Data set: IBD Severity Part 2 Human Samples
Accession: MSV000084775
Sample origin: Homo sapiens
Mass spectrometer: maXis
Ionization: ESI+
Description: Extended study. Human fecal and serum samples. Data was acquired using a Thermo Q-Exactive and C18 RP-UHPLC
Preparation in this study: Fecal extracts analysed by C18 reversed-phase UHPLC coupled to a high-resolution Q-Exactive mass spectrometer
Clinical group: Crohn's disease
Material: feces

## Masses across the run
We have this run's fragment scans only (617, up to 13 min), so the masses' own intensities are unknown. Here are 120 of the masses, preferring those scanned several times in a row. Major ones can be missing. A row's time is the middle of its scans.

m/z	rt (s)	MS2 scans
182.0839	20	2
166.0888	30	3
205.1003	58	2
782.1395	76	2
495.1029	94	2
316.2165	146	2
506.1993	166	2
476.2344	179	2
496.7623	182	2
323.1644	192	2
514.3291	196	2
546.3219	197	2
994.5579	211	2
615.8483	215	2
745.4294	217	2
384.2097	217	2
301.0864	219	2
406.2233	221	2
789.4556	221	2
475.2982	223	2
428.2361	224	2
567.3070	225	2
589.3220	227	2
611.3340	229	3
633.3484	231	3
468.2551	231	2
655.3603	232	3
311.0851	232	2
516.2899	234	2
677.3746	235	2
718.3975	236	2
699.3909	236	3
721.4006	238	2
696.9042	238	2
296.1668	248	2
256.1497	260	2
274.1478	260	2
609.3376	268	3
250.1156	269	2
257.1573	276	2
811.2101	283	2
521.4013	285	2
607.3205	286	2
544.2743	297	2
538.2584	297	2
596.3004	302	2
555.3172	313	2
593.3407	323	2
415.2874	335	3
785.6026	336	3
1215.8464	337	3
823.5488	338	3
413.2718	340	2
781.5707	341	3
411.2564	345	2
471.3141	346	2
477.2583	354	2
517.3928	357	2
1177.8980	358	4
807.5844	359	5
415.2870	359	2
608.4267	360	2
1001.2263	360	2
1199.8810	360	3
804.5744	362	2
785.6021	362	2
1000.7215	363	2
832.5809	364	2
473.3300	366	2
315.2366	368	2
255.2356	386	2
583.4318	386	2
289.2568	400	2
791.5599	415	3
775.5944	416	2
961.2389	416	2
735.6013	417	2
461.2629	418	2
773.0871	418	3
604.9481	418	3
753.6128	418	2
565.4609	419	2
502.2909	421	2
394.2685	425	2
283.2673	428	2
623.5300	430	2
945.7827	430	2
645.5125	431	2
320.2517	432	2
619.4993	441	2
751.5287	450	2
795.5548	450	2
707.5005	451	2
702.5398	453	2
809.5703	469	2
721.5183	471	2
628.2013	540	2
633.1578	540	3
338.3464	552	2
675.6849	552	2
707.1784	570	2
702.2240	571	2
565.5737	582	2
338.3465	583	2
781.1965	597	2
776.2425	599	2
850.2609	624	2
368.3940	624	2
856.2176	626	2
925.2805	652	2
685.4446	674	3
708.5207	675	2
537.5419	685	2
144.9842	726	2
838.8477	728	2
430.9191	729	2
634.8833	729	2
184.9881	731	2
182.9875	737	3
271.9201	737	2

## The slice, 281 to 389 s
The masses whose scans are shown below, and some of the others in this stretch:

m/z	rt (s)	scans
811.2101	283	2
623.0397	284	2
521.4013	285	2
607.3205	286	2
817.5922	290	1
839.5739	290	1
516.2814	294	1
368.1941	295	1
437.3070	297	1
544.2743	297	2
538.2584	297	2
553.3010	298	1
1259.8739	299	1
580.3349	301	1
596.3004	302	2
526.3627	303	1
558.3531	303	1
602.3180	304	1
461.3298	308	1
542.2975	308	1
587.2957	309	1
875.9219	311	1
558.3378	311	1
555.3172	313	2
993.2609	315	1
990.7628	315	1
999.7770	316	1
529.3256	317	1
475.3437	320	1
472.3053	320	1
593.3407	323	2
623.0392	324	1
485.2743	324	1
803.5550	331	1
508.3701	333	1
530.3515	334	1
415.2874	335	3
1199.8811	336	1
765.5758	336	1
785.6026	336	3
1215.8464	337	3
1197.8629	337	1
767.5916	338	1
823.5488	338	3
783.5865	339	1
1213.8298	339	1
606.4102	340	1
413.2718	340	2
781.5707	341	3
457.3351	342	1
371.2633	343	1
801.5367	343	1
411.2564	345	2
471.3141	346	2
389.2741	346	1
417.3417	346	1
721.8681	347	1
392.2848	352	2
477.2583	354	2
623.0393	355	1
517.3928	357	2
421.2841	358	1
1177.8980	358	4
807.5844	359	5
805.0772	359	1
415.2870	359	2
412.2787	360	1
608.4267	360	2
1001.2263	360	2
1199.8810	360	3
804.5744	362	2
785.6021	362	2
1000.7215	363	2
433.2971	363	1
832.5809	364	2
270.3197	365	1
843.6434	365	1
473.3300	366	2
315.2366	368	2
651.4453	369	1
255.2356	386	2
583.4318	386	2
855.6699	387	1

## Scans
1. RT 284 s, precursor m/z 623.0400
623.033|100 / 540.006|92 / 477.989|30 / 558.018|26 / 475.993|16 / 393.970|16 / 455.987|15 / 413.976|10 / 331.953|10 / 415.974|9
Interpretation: Reads as inorganic or metal-containing ion. This scan alone may not settle the call. Confidence 0.73.

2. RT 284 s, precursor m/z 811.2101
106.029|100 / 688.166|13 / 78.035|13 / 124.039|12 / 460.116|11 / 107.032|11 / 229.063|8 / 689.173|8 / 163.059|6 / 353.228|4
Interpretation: [M+H]+ of C42H30N6O12, probably inositol hexanicotinate, O=C(OC1C(OC(=O)c2cccnc2)C(OC(=O)c2cccnc2)C(OC(=O)c2cccnc2)C(OC(=O)c2cccnc2)C1OC(=O)c1cccnc1)c1cccnc1. This scan alone may not settle the call. Confidence 0.76.
Possible structures for C42H30N6O12 [M+H]+ (probability): inositol hexanicotinate, O=C(OC1C(OC(=O)c2cccnc2)C(OC(=O)c2cccnc2)C(OC(=O)c2cccnc2)C(OC(=O)c2cccnc2)C1OC(=O)c1cccnc1)c1cccnc1, p=0.76; something else, p=0.24
Annotated peaks: 78.035 C5H4N+; 106.029 C6H4NO+; 124.039 C6H6NO2+

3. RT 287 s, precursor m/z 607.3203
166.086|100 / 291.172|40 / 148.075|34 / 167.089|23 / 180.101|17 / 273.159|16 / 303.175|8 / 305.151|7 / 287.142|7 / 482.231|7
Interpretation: Best ion formula, uncertain: C33H43N4O7+. This scan alone may not settle the call. Confidence 0.71.
Annotated peaks: 148.075 C9H10NO+; 166.086 C9H12NO2+; 180.101 C10H14NO2+; 287.142 C21H19O+

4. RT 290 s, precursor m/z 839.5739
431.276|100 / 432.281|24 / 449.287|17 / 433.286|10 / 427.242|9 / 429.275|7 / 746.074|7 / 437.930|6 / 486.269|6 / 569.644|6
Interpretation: Ion formula C48H80NaO10+; adduct and structure open. This scan alone may not settle the call. Confidence 0.95.

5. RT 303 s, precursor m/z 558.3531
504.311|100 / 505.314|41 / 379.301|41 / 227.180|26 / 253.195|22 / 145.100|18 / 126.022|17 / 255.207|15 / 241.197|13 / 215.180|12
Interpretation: [M+H]+ of C29H51NO7S; a weak lead is CC(CCCC(C)C1CCC2C3C(O)CC4CC(O)CCC4(C)C3CC(O)C12C)C(=O)NCCS(=O)(=O)O or something close to it. This scan alone may not settle the call. Confidence 0.50.
Possible structures for C29H51NO7S [M+H]+ (probability): CC(CCCC(C)C1CCC2C3C(O)CC4CC(O)CCC4(C)C3CC(O)C12C)C(=O)NCCS(=O)(=O)O, p=0.22; CC(CCCC(C)C1C(O)CC2C3C(O)CC4CC(O)CCC4(C)C3CCC21C)C(=O)NCCS(=O)(=O)O (in silico), p=0.05; CC(CCCC(C)C1CCC2C3C(O)CC4CC(O)CC(O)C4(C)C3CCC12C)C(=O)NCCS(=O)(=O)O, p=0.04; something else, p=0.69
Annotated peaks: 126.022 C2H8NO3S+; 145.100 C11H13+; 241.197 C15H29S+; 255.207 C19H27+; 504.311 C29H46NO4S+ loss of 3 H2O

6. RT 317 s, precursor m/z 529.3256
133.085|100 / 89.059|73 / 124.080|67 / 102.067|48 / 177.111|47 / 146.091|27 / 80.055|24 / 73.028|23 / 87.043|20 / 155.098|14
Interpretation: Best ion formula, uncertain: C24H49O12+. Confidence 0.66.
Annotated peaks: 73.028 C3H5O2+; 87.043 C4H7O2+; 89.059 C4H9O2+; 133.085 C6H13O3+; 177.111 C8H17O4+

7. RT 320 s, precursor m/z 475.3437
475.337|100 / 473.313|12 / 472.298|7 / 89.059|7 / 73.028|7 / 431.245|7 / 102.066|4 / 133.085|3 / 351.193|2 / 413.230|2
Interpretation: Best ion formula, uncertain: C27H48NaO5+. This ion alone may not settle the call.

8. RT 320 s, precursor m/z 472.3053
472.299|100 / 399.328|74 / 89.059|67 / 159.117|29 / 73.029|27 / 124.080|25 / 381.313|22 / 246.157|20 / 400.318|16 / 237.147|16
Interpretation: C26H43NNaO5+; most likely C26H43NO5 as [M+Na]+. No structure assigned. This scan alone may not settle the call. Confidence 0.73.
Possible structures for C26H43NO5 [M+Na]+ (probability): glycodeoxycholic acid, CC(CCC(=O)NCC(=O)O)C1CCC2C3CCC4CC(O)CCC4(C)C3CC(O)C12C, p=0.11; Glycohyodeoxycholic acid, CC(CCC(=O)NCC(=O)O)C1CCC2C3CC(O)C4CC(O)CCC4(C)C3CCC12C, p=0.04; something else, p=0.85
Annotated peaks: 73.029 C3H5O2+; 159.117 C12H15+; 381.313 C25H42NaO+ loss of CHNO4; 472.299 precursor

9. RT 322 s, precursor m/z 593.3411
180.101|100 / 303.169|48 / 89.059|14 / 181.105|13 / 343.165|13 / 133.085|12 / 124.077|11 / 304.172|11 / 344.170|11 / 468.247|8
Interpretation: Best ion formula, uncertain: C33H45N4O6+. This scan alone may not settle the call. Confidence 0.68.
Possible structures for C33H44N4O6 [M+H]+ (probability): Urobilinogen, CCC1=C(C)C(Cc2[nH]c(Cc3[nH]c(CC4NC(=O)C(C)=C4CC)c(C)c3CCC(=O)O)c(CCC(=O)O)c2C)NC1=O, p=0.30; CCC1=C(C)C(Cc2[nH]c(Cc3[nH]c(CC4NC(=O)C(CC)=C4C)c(C)c3CCC(=O)O)c(CCC(=O)O)c2C)NC1=O, p=0.03; something else, p=0.67
Annotated peaks: 180.101 C10H14NO2+; 303.169 C17H23N2O3+

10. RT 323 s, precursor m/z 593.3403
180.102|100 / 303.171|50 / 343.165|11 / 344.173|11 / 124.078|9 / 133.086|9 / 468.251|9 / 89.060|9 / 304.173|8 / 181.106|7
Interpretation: Best ion formula, uncertain: C33H45N4O6+. This scan alone may not settle the call. Confidence 0.66.
Possible structures for C33H44N4O6 [M+H]+ (probability): Urobilinogen, CCC1=C(C)C(Cc2[nH]c(Cc3[nH]c(CC4NC(=O)C(C)=C4CC)c(C)c3CCC(=O)O)c(CCC(=O)O)c2C)NC1=O, p=0.30; CCC1=C(C)C(Cc2[nH]c(Cc3[nH]c(CC4NC(=O)C(CC)=C4C)c(C)c3CCC(=O)O)c(CCC(=O)O)c2C)NC1=O, p=0.03; something else, p=0.67
Annotated peaks: 180.102 C10H14NO2+; 344.173 C22H22N3O+

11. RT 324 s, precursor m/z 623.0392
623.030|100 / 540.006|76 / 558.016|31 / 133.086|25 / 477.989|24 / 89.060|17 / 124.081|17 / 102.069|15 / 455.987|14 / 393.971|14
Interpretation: Reads as inorganic or metal-containing ion. This scan alone may not settle the call. Confidence 0.78.

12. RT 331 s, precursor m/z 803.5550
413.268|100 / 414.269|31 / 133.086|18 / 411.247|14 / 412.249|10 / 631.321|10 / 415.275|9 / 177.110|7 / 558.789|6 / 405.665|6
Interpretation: Best ion formula, uncertain: C48H76NaO8+. This ion alone may not settle the call. Confidence 0.89.

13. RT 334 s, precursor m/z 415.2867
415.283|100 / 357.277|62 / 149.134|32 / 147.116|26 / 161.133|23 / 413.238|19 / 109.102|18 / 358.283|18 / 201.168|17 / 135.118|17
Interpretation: [M+Na]+ of C24H40O4; probably ChenoDeoxyCholic acid, CC(CCC(=O)O)C1CCC2C3C(O)CC4CC(O)CCC4(C)C3CCC12C or a near isomer. Confidence 0.90.
Annotated peaks: 109.102 C8H13+; 147.116 C11H15+; 161.133 C12H17+; 415.283 precursor

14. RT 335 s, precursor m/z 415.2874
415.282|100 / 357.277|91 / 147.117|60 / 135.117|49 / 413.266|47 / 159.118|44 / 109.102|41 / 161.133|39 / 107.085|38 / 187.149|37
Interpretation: [M+Na]+ of C24H40O4; probably ChenoDeoxyCholic acid, CC(CCC(=O)O)C1CCC2C3C(O)CC4CC(O)CCC4(C)C3CCC12C or a near isomer. Confidence 0.90.
Annotated peaks: 107.085 C8H11+; 109.102 C8H13+; 135.117 C10H15+; 147.117 C11H15+; 161.133 C12H17+; 187.149 C14H19+; 415.282 precursor

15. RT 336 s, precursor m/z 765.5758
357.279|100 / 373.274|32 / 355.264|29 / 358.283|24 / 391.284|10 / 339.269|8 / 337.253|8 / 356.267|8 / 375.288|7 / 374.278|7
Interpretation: Best ion formula, uncertain: C48H77O7+. Confidence 0.76.
Annotated peaks: 339.269 C24H35O+; 355.264 C24H35O2+; 357.279 C24H37O2+; 373.274 C24H37O3+; 375.288 C24H39O3+; 391.284 C24H39O4+

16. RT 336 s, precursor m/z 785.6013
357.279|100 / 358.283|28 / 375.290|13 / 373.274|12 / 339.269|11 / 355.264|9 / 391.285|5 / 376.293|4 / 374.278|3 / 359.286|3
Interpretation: Elutes with scan 13, and the two masses fit one molecule, C24H40O4, as [M+Na]+ there and [2M+H]+ here. So this ion is probably C48H81O8+.
Annotated peaks: 339.269 C24H35O+; 355.264 C24H35O2+; 357.279 C24H37O2+; 373.274 C24H37O3+; 375.290 C24H39O3+; 391.285 C24H39O4+

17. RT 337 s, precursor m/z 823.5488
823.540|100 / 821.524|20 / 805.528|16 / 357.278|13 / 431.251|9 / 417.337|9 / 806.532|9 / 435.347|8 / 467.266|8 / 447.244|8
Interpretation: Best ion formula, uncertain: C48H80KO8+. This ion alone may not settle the call. Confidence 0.77.
Annotated peaks: 357.278 C24H37O2+; 417.337 C27H45O3+; 431.251 C24H40KO4+; 435.347 C27H47O4+; 467.266 C25H39O8+; 805.528 C48H78KO7+ loss of H2O; 823.540 precursor

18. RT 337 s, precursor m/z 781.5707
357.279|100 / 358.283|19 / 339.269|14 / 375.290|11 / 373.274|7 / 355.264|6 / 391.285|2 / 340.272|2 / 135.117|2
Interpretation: Best ion formula, uncertain: C48H77O8+. This scan alone may not settle the call. Confidence 0.77.
Possible structures (probability): 7alpha-hydroxy-3-oxo-5beta-cholan-24-oate, CC(CCC(=O)O)C1CCC2C3C(O)CC4CC(=O)CCC4(C)C3CCC12C as [2M+H]+, p=0.07; CC(CCC(=O)O)C1CCC2C3C(O)CC4CC(OC(=O)CCC(C)C5CCC6C7C(O)CC8CC(O)CCC8(C)C7CC(=O)C56C)CCC4(C)C3CCC12C as [M+H]+, p=0.04; 12alpha-hydroxy-3-oxo-5beta-cholan-24-oate, CC(CCC(=O)O)C1CCC2C3CCC4CC(=O)CCC4(C)C3CC(O)C12C as [2M+H]+, p=0.03; something else, p=0.86
Annotated peaks: 339.269 C24H35O+; 355.264 C24H35O2+; 357.279 C24H37O2+; 373.274 C24H37O3+; 375.290 C24H39O3+

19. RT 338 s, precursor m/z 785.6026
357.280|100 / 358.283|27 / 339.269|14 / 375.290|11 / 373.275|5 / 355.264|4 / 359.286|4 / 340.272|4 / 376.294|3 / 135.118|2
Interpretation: Elutes with scan 13, and the two masses fit one molecule, C24H40O4, as [M+Na]+ there and [2M+H]+ here. That would make the ion C48H81O8+.
Annotated peaks: 339.269 C24H35O+; 357.280 C24H37O2+; 373.275 C24H37O3+; 375.290 C24H39O3+

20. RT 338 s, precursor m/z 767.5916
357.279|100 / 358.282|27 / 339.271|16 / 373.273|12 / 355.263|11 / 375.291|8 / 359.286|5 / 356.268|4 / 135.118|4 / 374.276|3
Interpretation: C48H79O7+; most likely C48H78O7 as [M+H]+. No structure assigned. Confidence 0.90.
Possible structures for C48H78O7 [M+H]+ (probability): CC(CCC(=O)OC1CCC2(C)C(C1)CC(O)C1C2CCC2(C)C(C(C)CCC(=O)O)CCC12)C1CCC2C3C(O)CC4CC(O)CCC4(C)C3CCC12C, p=0.12; CC(CCC(=O)OC1CCC2(C)C(CCC3C2CC(O)C2(C)C(C(C)CCC(=O)O)CCC32)C1)C1CCC2C3CCC4CC(O)CCC4(C)C3CC(O)C12C, p=0.08; CC(CCC(=O)O)C1CCC2C3C(O)CC4CC(OC(=O)CCC(C)C5CCC6C7CCC8CC(O)CCC8(C)C7CC(O)C56C)CCC4(C)C3CCC12C, p=0.03; CC(CCC(=O)OC1CCC2(C)C(C1)CC(O)C1C2CCC2(C)C(C(C)CCC(=O)O)CCC12)C1CCC2C3CC(O)C4CC(O)CCC4(C)C3CCC12C, p=0.03; CC(CCC(=O)OC1CC2CC(O)CCC2(C)C2CCC3(C)C(C(C)CCC(=O)O)CCC3C12)C1CCC2C3C(O)CC4CC(O)CCC4(C)C3CCC12C, p=0.03; something else, p=0.71
Annotated peaks: 355.263 C24H35O2+; 357.279 C24H37O2+; 373.273 C24H37O3+; 375.291 C24H39O3+

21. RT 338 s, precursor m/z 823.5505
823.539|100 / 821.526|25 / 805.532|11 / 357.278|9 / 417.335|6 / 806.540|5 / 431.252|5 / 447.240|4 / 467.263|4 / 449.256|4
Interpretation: Best ion formula, uncertain: C48H80KO8+. This ion alone may not settle the call. Confidence 0.69.
Annotated peaks: 357.278 C24H37O2+; 417.335 C27H45O3+; 467.263 C25H39O8+; 805.532 C48H78KO7+ loss of H2O; 823.539 precursor

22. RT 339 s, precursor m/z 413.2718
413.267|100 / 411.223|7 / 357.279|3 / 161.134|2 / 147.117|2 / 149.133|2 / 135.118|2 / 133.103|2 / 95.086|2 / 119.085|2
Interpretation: Ion formula C24H38NaO4+; adduct and structure open. Confidence 0.97.
Annotated peaks: 95.086 C7H11+; 119.085 C9H11+; 135.118 C10H15+; 147.117 C11H15+; 149.133 C11H17+; 413.267 precursor

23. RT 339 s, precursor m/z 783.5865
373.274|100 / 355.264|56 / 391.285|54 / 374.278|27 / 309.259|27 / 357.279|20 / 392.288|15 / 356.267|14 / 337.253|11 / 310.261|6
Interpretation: Best ion formula, uncertain: C48H79O8+. This scan alone may not settle the call. Confidence 0.50.
Possible structures for C48H78O8 [M+H]+ (probability): CC(CCC(=O)O)C1CCC2C3C(O)CC4CC(OC(=O)CCC(C)C5CCC6C7C(O)CC8CC(O)CCC8(C)C7CC(O)C56C)CCC4(C)C3CCC12C, p=0.17; CC(CCC(=O)OC1CCC2(C)C(C1)CC(O)C1C2CC(O)C2(C)C(C(C)CCC(=O)O)CCC12)C1CCC2C3CCC4CC(O)CCC4(C)C3CC(O)C12C, p=0.04; CC(CCC(=O)OC1CCC2(C)C(C1)CC(O)C1C2CC(O)C2(C)C(C(C)CCC(=O)O)CCC12)C1CCC2C3C(O)CC4CC(O)CCC4(C)C3CCC12C, p=0.03; something else, p=0.76
Annotated peaks: 309.259 C23H33+; 355.264 C24H35O2+; 357.279 C24H37O2+; 373.274 C24H37O3+; 391.285 C24H39O4+

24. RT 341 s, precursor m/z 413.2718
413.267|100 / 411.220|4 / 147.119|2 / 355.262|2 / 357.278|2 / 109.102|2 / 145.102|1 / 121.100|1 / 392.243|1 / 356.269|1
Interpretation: Ion formula C24H38NaO4+; adduct and structure open. Confidence 0.97. Likely class: Steroids and steroid derivatives.
Annotated peaks: 109.102 C8H13+; 145.102 C11H13+; 413.267 precursor

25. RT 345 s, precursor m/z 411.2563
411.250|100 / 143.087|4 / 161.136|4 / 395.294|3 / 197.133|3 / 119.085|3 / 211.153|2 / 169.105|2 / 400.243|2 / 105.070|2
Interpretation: Ion formula C24H36NaO4+; adduct and structure open. This scan alone may not settle the call.

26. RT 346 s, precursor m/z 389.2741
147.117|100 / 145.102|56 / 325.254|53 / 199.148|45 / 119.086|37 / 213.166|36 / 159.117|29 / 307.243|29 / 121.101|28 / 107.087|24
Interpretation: [M+H]+ of C24H36O4; best candidate, uncertain: 3,12-Diketocholanic acid, CC(CCC(=O)O)C1CCC2C3CCC4CC(=O)CCC4(C)C3CC(=O)C12C. Confidence 0.67.
Possible structures for C24H36O4 [M+H]+ (probability): 3,12-Diketocholanic acid, CC(CCC(=O)O)C1CCC2C3CCC4CC(=O)CCC4(C)C3CC(=O)C12C, p=0.67; 7,12-Dioxo-5beta-cholan-24-oic acid, CC(CCC(=O)O)C1CCC2C3C(=O)CC4CCCCC4(C)C3CC(=O)C12C, p=0.03; something else, p=0.30
Annotated peaks: 119.086 C9H11+; 121.101 C9H13+; 145.102 C11H13+; 147.117 C11H15+; 159.117 C12H15+; 199.148 C15H19+; 307.243 C23H31+; 325.254 C23H33O+ loss of CH2O2 + H2O

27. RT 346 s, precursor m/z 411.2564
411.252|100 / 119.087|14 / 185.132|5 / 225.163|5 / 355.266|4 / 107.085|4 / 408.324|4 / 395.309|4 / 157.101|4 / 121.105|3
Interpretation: Comes out with scan 26, and the two masses fit one molecule, C24H36O4, as [M+H]+ there and [M+Na]+ here. So this ion is probably C24H36NaO4+.
Possible structures for C24H36O4 [M+Na]+ (probability): 3,12-Diketocholanic acid, CC(CCC(=O)O)C1CCC2C3CCC4CC(=O)CCC4(C)C3CC(=O)C12C, p=0.43; CC(C=CC(=O)O)C1CCC2C3C(=O)CC4CC(O)CCC4(C)C3CCC12C, p=0.05; something else, p=0.52
Annotated peaks: 107.085 C8H11+; 157.101 C12H13+; 185.132 C14H17+; 225.163 C17H21+; 411.252 precursor

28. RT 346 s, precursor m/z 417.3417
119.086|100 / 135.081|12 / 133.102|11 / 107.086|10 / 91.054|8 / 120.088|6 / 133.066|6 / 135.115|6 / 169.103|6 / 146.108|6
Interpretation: Best ion formula, uncertain: C27H45O3+. This scan alone may not settle the call. Confidence 0.89.
Possible structures for C27H44O3 [M+H]+ (probability): Secalciferol, C=C1CCC(O)CC1=CC=C1CCCC2(C)C1CCC2C(C)CCC(O)C(C)(C)O, p=0.29; Tigogenin, CC1CCC2(OC1)OC1CC3C4CCC5CC(O)CCC5(C)C4CCC3(C)C1C2C, p=0.12; CC1=C(CCC(C)CO)OC2CC3C4CCC5CC(O)CCC5(C)C4CCC3(C)C12, p=0.12; CC1COC(C2OC3CC4C5CCC6CC(O)CCC6(C)C5CCC4(C)C3C2C)C1, p=0.04; something else, p=0.43
Annotated peaks: 91.054 C7H7+; 107.086 C8H11+; 119.086 C9H11+; 133.102 C10H13+; 135.081 C9H11O+; 135.115 C10H15+

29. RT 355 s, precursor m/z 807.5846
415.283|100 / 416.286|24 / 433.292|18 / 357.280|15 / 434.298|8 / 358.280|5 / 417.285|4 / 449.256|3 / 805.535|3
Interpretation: Best ion formula, uncertain: C48H80NaO8+. This scan alone may not settle the call. Confidence 0.80.
Annotated peaks: 357.280 C24H37O2+

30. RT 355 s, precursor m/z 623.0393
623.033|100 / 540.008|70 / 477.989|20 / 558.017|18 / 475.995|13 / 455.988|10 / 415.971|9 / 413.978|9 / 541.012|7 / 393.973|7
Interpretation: Reads as inorganic or metal-containing ion. This scan alone may not settle the call. Confidence 0.78.

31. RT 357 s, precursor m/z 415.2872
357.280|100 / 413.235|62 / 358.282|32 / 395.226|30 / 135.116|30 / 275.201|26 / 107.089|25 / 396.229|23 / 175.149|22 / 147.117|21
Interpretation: [M+Na]+ of C24H40O4; probably ChenoDeoxyCholic acid, CC(CCC(=O)O)C1CCC2C3C(O)CC4CC(O)CCC4(C)C3CCC12C or a near isomer. Confidence 0.80. Likely class: Steroids and steroid derivatives. This scan alone may not settle the call.
Annotated peaks: 135.116 C10H15+; 147.117 C11H15+; 175.149 C13H19+; 275.201 C18H27O2+; 357.280 C24H37O2+

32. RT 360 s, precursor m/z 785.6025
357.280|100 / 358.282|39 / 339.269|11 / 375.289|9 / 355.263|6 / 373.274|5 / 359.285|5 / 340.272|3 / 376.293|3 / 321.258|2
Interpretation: Comes out with scan 31, and together they fit one molecule, C24H40O4, as [M+Na]+ there and [2M+H]+ here. That would make the ion C48H81O8+.
Annotated peaks: 339.269 C24H35O+; 355.263 C24H35O2+; 357.280 C24H37O2+; 373.274 C24H37O3+; 375.289 C24H39O3+

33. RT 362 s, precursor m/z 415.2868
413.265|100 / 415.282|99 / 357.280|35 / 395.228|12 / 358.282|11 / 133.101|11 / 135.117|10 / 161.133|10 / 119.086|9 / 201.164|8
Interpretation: Best ion formula, uncertain: C24H40NaO4+. This scan alone may not settle the call.

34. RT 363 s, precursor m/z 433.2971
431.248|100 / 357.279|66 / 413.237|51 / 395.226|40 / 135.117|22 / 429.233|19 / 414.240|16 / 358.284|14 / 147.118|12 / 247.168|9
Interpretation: Best ion formula, uncertain: C24H42NaO5+. This ion alone may not settle the call. Some main peaks are unassigned, so the spectrum may be mixed.

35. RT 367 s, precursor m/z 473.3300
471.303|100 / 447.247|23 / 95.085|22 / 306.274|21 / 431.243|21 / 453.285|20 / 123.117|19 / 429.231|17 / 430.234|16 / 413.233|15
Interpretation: Best ion formula, uncertain: C27H46NaO5+. This scan alone may not settle the call.

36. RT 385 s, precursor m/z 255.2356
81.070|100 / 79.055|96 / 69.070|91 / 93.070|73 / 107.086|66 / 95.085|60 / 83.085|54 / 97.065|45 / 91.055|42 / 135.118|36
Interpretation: Best ion formula, uncertain: C16H31O2+. This scan alone may not settle the call. Confidence 0.82.
Annotated peaks: 69.070 C5H9+; 79.055 C6H7+; 81.070 C6H9+; 83.085 C6H11+; 91.055 C7H7+; 93.070 C7H9+; 95.085 C7H11+; 97.065 C6H9O+; 107.086 C8H11+; 135.118 C10H15+

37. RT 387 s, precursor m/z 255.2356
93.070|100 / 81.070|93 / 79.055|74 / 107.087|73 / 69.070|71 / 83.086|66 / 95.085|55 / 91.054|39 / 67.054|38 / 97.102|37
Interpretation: Best ion formula, uncertain: C16H31O2+. This scan alone may not settle the call. Confidence 0.84.
Annotated peaks: 67.054 C5H7+; 69.070 C5H9+; 79.055 C6H7+; 81.070 C6H9+; 83.086 C6H11+; 91.054 C7H7+; 93.070 C7H9+; 95.085 C7H11+; 97.102 C7H13+

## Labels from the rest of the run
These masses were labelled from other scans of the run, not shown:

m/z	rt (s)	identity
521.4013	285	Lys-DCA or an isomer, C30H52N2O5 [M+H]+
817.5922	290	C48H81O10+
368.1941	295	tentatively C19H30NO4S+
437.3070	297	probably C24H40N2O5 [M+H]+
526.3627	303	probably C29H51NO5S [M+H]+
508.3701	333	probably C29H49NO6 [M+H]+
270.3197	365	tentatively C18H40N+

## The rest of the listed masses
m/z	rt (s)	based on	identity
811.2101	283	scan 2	likely inositol hexanicotinate, C42H30N6O12 [M+H]+
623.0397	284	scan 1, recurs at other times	probably an inorganic or metal-containing ion (perhaps background, or a peak's tail)
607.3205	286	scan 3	tentatively C33H43N4O7+
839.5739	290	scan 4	probably C48H80NaO10+
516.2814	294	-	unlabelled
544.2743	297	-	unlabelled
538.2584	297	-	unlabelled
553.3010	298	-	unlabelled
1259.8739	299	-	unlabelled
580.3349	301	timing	probably [M+Na]+ of the molecule that gives 558.3531 (C29H51NO7S)
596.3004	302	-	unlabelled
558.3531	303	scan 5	tentatively CC(CCCC(C)C1CCC2C3C(O)CC4CC(O)CCC4(C)C3CC(O)C12C)C(=O)NCCS(=O)(=O)O or an isomer, C29H51NO7S [M+H]+
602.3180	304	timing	probably [M+2Na-H]+ of the molecule that gives 558.3531 (C29H51NO7S)
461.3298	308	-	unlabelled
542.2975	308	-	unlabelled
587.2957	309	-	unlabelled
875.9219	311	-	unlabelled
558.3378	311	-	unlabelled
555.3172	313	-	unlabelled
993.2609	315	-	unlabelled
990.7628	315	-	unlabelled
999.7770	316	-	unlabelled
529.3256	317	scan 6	tentatively C24H49O12+
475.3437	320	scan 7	tentatively C27H48NaO5+
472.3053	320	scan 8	probably C26H43NO5 [M+Na]+
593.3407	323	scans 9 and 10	tentatively C33H45N4O6+
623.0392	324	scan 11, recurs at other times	probably an inorganic or metal-containing ion (perhaps background, or a peak's tail)
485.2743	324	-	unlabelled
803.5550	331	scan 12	tentatively C48H76NaO8+
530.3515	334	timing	probably [M+Na]+ of the molecule that gives 508.3701 (C29H49NO6)
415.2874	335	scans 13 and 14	likely ChenoDeoxyCholic acid or an isomer, C24H40O4 [M+Na]+
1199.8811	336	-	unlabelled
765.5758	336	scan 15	tentatively C48H77O7+
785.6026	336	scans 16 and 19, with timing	probably [2M+H]+ of the molecule that gives 415.2874 (likely ChenoDeoxyCholic acid or an isomer)
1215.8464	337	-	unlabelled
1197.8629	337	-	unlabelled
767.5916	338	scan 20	probably C48H78O7 [M+H]+
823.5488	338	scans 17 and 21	tentatively C48H80KO8+
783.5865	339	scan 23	tentatively C48H79O8+
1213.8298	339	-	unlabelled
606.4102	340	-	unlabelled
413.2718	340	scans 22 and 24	C24H38NaO4+
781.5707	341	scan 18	tentatively C48H77O8+
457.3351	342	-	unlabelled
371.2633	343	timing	probably [M+H-H2O]+ of the molecule that gives 389.2741 (tentatively 3,12-Diketocholanic acid)
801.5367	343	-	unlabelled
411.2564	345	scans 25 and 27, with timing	probably [M+Na]+ of the molecule that gives 389.2741 (tentatively 3,12-Diketocholanic acid)
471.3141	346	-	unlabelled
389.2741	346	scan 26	tentatively 3,12-Diketocholanic acid, C24H36O4 [M+H]+
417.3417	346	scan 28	tentatively C27H45O3+
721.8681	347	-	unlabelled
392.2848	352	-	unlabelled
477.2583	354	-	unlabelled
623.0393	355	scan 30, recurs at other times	probably an inorganic or metal-containing ion (perhaps background, or a peak's tail)
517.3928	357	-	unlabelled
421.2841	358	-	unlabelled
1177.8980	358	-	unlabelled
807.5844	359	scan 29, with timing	probably [2M+Na]+ of the molecule that gives 415.2870 (likely ChenoDeoxyCholic acid or an isomer)
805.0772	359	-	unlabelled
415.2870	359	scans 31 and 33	likely ChenoDeoxyCholic acid or an isomer, C24H40O4 [M+Na]+
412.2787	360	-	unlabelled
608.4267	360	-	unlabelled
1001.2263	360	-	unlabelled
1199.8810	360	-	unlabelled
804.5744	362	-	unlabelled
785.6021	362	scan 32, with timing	probably [2M+H]+ of the molecule that gives 415.2870 (likely ChenoDeoxyCholic acid or an isomer)
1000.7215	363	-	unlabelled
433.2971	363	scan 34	tentatively C24H42NaO5+ (the spectrum may be mixed)
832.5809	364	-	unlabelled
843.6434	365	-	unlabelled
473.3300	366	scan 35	tentatively C27H46NaO5+
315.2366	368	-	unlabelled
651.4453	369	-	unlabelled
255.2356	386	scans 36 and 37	tentatively C16H31O2+
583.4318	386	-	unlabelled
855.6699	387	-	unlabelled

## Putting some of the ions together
- At 303 s, 3 masses probably come from one molecule, tentatively CC(CCCC(C)C1CCC2C3C(O)CC4CC(O)CCC4(C)C3CC(O)C12C)C(=O)NCCS(=O)(=O)O or an isomer (C29H51NO7S): 558.3531 [M+H]+, 580.3349 [M+Na]+ and 602.3180 [M+2Na-H]+.
- At 333 s, 2 masses probably come from one molecule, C29H49NO6: 508.3701 [M+H]+ and 530.3515 [M+Na]+.
- At 335 s, 2 masses probably come from one molecule, likely ChenoDeoxyCholic acid or an isomer (C24H40O4): 415.2874 [M+Na]+ and 785.6026 [2M+H]+.
- At 346 s, 3 masses probably come from one molecule, tentatively 3,12-Diketocholanic acid (C24H36O4): 389.2741 [M+H]+, 411.2564 [M+Na]+ and 371.2633 [M+H-H2O]+.
- At 359 s, 3 masses probably come from one molecule, likely ChenoDeoxyCholic acid or an isomer (C24H40O4): 415.2870 [M+Na]+, 785.6021 [2M+H]+ and 807.5844 [2M+Na]+.